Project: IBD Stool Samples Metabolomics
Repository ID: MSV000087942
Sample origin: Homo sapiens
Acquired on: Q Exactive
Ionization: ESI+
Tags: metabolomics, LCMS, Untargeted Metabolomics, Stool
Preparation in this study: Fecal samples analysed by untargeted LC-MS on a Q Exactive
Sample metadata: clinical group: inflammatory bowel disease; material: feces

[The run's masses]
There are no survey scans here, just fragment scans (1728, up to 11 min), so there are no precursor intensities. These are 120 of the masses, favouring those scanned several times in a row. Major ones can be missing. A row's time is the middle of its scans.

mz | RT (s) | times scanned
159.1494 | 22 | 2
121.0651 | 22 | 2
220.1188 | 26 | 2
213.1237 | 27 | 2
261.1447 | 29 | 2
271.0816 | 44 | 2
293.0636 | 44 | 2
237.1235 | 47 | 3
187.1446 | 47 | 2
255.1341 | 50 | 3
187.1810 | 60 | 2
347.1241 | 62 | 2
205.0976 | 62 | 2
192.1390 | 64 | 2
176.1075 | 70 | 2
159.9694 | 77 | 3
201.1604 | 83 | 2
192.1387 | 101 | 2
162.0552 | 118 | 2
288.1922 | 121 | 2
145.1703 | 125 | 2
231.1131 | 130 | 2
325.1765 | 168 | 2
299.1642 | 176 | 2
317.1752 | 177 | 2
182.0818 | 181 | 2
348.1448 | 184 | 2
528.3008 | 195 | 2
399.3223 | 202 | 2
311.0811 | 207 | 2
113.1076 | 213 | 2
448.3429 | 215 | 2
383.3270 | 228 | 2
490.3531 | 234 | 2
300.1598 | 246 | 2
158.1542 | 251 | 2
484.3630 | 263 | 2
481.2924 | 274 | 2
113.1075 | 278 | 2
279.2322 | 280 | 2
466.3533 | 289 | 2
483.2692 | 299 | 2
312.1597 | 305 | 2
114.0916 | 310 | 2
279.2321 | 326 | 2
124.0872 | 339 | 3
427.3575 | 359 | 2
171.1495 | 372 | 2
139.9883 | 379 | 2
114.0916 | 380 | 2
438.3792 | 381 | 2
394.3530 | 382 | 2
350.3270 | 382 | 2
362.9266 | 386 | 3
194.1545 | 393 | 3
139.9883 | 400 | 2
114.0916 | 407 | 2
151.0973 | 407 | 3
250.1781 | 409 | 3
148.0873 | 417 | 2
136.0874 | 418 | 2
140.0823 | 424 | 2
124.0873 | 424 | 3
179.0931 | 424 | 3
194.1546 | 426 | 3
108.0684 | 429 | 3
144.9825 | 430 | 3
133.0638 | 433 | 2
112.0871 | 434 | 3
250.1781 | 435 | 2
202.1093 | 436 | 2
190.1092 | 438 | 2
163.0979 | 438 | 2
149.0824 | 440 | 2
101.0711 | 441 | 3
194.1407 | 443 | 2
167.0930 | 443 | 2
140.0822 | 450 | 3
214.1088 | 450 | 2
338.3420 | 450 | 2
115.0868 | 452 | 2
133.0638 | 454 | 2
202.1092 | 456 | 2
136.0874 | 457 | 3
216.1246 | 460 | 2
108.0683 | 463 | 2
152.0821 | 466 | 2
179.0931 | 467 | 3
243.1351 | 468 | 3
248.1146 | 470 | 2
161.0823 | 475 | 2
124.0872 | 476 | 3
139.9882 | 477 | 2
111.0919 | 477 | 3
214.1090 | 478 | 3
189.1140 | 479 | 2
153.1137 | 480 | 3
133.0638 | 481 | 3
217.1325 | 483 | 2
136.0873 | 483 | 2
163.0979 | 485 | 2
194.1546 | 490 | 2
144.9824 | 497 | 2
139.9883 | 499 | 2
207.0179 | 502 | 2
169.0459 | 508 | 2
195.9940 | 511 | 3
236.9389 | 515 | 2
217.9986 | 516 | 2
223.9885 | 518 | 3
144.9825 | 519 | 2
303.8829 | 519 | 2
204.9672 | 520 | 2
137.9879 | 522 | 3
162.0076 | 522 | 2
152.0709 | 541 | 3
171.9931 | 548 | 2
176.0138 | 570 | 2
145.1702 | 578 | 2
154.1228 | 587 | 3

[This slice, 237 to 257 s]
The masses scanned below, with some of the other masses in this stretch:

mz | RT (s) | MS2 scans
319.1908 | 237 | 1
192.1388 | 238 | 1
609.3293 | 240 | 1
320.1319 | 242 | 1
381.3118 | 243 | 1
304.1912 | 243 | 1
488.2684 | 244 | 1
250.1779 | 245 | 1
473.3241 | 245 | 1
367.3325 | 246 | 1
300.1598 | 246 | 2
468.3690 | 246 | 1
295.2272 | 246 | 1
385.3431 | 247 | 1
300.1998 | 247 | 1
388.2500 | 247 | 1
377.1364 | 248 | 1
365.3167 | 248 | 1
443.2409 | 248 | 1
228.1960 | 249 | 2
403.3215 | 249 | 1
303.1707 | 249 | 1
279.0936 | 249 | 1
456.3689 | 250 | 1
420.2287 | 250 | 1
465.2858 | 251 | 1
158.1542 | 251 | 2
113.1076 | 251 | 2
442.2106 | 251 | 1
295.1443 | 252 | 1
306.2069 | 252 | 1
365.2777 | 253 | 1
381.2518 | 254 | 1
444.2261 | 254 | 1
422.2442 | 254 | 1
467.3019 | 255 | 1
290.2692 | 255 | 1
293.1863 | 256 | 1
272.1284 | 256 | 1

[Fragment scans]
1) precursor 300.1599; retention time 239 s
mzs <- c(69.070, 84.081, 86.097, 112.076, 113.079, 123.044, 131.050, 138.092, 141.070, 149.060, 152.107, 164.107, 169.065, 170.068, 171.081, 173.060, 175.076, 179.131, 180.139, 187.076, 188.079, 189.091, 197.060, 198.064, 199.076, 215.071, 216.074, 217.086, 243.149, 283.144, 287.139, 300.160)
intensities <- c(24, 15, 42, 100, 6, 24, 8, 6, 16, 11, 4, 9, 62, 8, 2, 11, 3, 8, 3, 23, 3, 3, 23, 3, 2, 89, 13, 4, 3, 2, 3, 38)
[M+H]+ of C18H21NO3; best candidate, uncertain: O=C(C=CC=CC=Cc1ccc(O)c(O)c1)N1CCCCC1.
Ranked candidates for C18H21NO3 [M+H]+:
  O=C(C=CC=CC=Cc1ccc(O)c(O)c1)N1CCCCC1, p=0.56
  something else, p=0.44

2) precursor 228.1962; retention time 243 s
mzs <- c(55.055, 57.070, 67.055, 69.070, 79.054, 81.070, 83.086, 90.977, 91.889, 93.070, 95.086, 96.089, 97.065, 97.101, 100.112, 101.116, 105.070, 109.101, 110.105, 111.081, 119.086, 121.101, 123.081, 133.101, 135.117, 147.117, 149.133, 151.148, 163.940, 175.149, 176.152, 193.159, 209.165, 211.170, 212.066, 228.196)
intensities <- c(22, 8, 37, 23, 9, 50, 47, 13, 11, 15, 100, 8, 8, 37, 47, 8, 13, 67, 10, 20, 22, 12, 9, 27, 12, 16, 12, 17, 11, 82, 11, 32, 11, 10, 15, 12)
Fragment formulas: 175.149 C13H19+, 109.101 C8H13+, 95.086 C7H11+. Composition C13H26NO2+; not identified further. Likely class: Fatty Acyls.

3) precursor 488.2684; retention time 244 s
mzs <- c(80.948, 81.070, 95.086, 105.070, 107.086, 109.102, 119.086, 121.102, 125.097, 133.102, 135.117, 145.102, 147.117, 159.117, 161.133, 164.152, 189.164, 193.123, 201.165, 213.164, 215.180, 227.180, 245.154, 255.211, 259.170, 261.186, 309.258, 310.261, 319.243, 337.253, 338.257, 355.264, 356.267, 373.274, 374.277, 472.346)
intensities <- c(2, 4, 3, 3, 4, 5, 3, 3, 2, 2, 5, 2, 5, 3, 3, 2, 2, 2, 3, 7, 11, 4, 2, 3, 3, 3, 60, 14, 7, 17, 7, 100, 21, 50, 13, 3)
Likely formula C24H38O7S ([M+NH4]+, ion C24H42NO7S+).

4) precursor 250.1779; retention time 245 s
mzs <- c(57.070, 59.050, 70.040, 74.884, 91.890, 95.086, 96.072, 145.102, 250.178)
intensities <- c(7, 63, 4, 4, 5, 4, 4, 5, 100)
[M+Na]+ of C13H25NO2; a weak lead is 13-aminotridec-8-enoic acid, NCCCCC=CCCCCCCC(=O)O or something close to it. Likely class: Fatty Acyls. This ion alone may not settle the call.

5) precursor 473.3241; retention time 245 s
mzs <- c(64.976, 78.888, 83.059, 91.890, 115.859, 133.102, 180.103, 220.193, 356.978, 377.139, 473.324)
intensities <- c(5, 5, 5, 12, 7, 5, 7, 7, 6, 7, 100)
Composition C27H46NaO5+; not identified further. This ion alone may not settle the call.

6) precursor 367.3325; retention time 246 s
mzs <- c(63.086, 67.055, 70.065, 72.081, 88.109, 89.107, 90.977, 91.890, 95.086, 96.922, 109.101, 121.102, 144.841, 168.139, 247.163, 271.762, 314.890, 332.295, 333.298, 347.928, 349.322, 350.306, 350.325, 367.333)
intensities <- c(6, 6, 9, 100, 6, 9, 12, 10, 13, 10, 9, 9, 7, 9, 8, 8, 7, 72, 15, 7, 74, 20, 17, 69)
Composition C22H43N2O2+; not identified further.

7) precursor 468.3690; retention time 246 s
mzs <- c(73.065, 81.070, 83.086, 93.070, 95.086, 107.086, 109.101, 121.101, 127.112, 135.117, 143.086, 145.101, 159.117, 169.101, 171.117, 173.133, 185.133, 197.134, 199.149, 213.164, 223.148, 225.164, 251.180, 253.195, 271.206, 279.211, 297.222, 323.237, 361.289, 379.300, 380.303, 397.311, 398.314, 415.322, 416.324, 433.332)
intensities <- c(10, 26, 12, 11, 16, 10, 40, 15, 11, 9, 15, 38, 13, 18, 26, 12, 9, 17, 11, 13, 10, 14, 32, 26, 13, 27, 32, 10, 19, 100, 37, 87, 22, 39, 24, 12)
Likely formula C27H46O5 ([M+NH4]+, ion C27H50NO5+). Likely class: Steroids and steroid derivatives.

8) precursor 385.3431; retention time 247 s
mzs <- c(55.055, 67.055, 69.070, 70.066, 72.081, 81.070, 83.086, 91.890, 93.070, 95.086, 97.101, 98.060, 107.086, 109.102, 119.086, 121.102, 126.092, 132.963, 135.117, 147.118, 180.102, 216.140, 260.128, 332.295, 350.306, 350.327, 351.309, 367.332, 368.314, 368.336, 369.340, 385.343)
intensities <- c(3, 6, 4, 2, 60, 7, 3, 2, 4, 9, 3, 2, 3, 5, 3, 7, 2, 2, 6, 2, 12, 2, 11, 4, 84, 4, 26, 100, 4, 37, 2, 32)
Likely formula C22H44N2O3 ([M+H]+, ion C22H45N2O3+).

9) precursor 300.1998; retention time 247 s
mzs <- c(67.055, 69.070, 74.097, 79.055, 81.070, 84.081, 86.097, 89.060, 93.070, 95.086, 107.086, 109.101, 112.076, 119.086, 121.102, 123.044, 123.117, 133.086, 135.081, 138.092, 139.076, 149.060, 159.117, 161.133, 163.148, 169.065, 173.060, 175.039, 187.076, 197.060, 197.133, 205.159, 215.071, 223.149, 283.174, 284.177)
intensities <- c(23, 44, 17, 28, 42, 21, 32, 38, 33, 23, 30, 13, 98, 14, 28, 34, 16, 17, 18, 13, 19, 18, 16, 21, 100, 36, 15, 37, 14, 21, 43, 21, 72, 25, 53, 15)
Neutral losses: NH3 to 283.174. Tentative composition C16H30NO2S+.

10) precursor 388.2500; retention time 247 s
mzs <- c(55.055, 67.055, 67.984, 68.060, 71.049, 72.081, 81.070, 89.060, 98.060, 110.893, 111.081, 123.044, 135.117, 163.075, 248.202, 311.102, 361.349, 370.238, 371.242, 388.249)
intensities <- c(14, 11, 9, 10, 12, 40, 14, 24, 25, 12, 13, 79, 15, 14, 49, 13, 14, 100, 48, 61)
Fragments: 370.238 C23H32NO3+, 248.202 C16H26NO+, 123.044 C7H7O2+. Likely formula C23H33NO4 ([M+H]+, ion C23H34NO4+).

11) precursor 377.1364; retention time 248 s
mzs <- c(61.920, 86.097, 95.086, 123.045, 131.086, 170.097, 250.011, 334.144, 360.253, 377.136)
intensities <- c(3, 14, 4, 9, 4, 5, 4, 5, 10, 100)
By mass alone: 170.097 C12H12N+, 131.086 C10H11+, 123.045 C7H7O2+, 95.086 C7H11+, 86.097 C5H12N+. No formula scored well. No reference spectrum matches.

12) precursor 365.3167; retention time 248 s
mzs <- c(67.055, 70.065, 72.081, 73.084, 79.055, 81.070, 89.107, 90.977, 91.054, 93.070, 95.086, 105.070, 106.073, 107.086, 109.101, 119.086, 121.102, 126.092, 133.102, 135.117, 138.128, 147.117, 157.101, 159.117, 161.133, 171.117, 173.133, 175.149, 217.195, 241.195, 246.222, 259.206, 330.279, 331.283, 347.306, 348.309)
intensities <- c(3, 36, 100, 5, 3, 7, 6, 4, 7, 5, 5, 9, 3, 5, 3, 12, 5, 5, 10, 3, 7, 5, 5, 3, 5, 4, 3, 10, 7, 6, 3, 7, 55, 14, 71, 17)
Neutral losses: H2O to 347.306, H2O + NH3 to 330.279. Fragments: 347.306 C22H39N2O+, 330.279 C22H36NO+, 72.081 C4H10N+, 70.065 C4H8N+. A weak lead: FA 18:3;O amide of putrescine, C22H40N2O2, [M+H]+.

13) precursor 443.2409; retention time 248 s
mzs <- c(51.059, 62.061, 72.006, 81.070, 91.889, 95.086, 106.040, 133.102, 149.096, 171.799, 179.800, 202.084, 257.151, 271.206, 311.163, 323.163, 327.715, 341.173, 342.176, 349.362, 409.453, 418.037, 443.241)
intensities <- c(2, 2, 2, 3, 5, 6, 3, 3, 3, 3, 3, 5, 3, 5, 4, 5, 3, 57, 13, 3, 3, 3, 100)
Tentative composition C24H36NaO6+.
Ranked candidates for C24H36O6 [M+Na]+:
  CCC(C)C(=O)OC1CC(C)=CC2=CC(O)C(C)C(CCC3CC(O)CC(=O)O3)C21, p=0.07
  6'beta-Hydroxylovastatin, CCC(C)C(=O)OC1CC(C)(O)C=C2C=CC(C)C(CCC3CC(O)CC(=O)O3)C21, p=0.07
  CCC(C)C(=O)OC1CC(OC)C=C2C=CC(C)C(CCC3CC(O)CC(=O)O3)C21, p=0.07
  something else, p=0.79

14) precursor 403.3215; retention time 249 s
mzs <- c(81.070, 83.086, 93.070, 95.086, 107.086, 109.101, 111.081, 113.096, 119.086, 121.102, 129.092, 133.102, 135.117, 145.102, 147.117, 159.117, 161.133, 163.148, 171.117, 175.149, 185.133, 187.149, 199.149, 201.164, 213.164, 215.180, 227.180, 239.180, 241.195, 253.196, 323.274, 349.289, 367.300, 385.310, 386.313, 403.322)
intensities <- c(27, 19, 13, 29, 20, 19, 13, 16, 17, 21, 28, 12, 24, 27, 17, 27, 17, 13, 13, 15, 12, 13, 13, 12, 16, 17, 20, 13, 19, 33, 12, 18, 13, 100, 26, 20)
Assigned ions: 385.310 C26H41O2+, 159.117 C12H15+, 129.092 C7H13O2+, 95.086 C7H11+. Composition C26H43O3+; not identified further.

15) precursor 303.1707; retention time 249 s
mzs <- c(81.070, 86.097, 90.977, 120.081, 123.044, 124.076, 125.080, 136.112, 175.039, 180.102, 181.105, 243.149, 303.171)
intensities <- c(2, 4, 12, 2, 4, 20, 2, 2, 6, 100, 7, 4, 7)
Tentative composition C17H23N2O3+.

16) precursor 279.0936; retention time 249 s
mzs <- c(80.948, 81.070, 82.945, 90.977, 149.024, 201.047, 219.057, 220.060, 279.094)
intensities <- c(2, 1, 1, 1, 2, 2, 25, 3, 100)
Tentative composition C18H16OP+.

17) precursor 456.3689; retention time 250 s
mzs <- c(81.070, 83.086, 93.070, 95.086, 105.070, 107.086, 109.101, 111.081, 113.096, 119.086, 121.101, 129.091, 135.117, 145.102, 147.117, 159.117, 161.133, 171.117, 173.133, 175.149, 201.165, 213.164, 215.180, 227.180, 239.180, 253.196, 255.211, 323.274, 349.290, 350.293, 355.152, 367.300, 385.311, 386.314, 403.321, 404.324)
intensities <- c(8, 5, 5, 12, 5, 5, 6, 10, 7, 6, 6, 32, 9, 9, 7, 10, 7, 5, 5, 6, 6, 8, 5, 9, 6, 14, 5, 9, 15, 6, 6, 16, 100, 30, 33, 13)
[M+NH4]+ of C26H46O5; a weak lead is CC(O)C(O)CCC(C)C1CCC2C3C(O)CC4CC(O)CCC4(C)C3CC(O)C12C or something close to it. Likely class: Steroids and steroid derivatives.
Ranked candidates for C26H46O5 [M+NH4]+:
  CC(O)C(O)CCC(C)C1CCC2C3C(O)CC4CC(O)CCC4(C)C3CC(O)C12C, p=0.22
  CC(CCC(O)CCO)C1CCC2C3C(O)CC4CC(O)CCC4(C)C3CC(O)C12C, p=0.13
  something else, p=0.65

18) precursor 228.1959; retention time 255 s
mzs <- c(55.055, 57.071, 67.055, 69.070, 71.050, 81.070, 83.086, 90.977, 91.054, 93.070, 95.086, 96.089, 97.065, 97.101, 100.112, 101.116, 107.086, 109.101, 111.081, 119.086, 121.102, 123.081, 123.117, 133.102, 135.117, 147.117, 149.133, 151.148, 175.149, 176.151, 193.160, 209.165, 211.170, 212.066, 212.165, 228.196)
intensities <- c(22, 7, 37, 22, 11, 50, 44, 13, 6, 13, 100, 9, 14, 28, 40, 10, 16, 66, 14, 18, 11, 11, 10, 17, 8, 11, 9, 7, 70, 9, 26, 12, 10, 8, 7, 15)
Fragments: 175.149 C13H19+, 95.086 C7H11+. Composition C13H26NO2+; not identified further.

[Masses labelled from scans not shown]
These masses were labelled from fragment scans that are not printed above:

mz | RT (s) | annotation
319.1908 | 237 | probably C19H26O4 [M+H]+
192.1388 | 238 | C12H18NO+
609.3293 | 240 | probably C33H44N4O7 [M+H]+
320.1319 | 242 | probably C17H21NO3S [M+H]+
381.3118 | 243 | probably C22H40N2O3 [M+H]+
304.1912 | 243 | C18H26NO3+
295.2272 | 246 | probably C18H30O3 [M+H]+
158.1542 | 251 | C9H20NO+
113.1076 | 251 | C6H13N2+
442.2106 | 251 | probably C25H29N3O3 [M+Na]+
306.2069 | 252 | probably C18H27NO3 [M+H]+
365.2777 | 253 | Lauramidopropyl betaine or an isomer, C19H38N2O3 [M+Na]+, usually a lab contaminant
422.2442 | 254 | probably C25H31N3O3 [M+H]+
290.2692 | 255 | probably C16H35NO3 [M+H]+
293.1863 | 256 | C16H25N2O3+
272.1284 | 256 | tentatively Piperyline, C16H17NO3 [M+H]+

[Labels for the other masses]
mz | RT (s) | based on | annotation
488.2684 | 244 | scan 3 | probably C24H38O7S [M+NH4]+
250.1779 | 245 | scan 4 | tentatively 13-aminotridec-8-enoic acid or an isomer, C13H25NO2 [M+Na]+
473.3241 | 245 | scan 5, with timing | probably [M+Na]+ of the molecule that gives 468.3690 (C27H46O5)
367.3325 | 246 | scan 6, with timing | probably [M+H-H2O]+ of the molecule that gives 385.3431 (C22H44N2O3)
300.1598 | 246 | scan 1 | tentatively O=C(C=CC=CC=Cc1ccc(O)c(O)c1)N1CCCCC1, C18H21NO3 [M+H]+
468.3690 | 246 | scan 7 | probably C27H46O5 [M+NH4]+
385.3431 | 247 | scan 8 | probably C22H44N2O3 [M+H]+
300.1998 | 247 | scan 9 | tentatively C16H30NO2S+
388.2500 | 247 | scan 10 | probably C23H33NO4 [M+H]+
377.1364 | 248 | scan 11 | unknown
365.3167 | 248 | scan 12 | tentatively FA 18:3;O amide of putrescine, C22H40N2O2 [M+H]+
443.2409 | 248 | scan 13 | tentatively C24H36NaO6+
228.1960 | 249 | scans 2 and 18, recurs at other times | C13H26NO2+ (perhaps background, or a peak's tail)
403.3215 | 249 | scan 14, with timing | probably [M+H-2H2O]+ of the molecule that gives 456.3689 (C26H46O5)
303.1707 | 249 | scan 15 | tentatively C17H23N2O3+
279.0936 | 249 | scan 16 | tentatively C18H16OP+
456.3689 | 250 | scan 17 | tentatively CC(O)C(O)CCC(C)C1CCC2C3C(O)CC4CC(O)CCC4(C)C3CC(O)C12C or an isomer, C26H46O5 [M+NH4]+
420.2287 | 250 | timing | probably [M+H]+ of the molecule that gives 442.2106 (C25H29N3O3)
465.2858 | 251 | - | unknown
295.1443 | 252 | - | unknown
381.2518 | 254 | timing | probably [M+K]+ of the molecule that gives 365.2777 (Lauramidopropyl betaine or an isomer), usually a lab contaminant
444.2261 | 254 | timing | probably [M+Na]+ of the molecule that gives 422.2442 (C25H31N3O3)
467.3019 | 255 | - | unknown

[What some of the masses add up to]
- At 246 s, 2 masses probably come from one molecule, C27H46O5: 468.3690 [M+NH4]+ and 473.3241 [M+Na]+.
- At 247 s, 2 masses probably come from one molecule, C22H44N2O3: 385.3431 [M+H]+ and 367.3325 [M+H-H2O]+.
- At 250 s, 2 masses probably come from one molecule, tentatively CC(O)C(O)CCC(C)C1CCC2C3C(O)CC4CC(O)CCC4(C)C3CC(O)C12C or an isomer (C26H46O5): 456.3689 [M+NH4]+ and 403.3215 [M+H-2H2O]+.
- At 251 s, 2 masses probably come from one molecule, C25H29N3O3: 442.2106 [M+Na]+ and 420.2287 [M+H]+.
- At 253 s, 2 masses probably come from one molecule, Lauramidopropyl betaine or an isomer (C19H38N2O3), usually a lab contaminant: 365.2777 [M+Na]+ and 381.2518 [M+K]+.
- At 254 s, 2 masses probably come from one molecule, C25H31N3O3: 422.2442 [M+H]+ and 444.2261 [M+Na]+.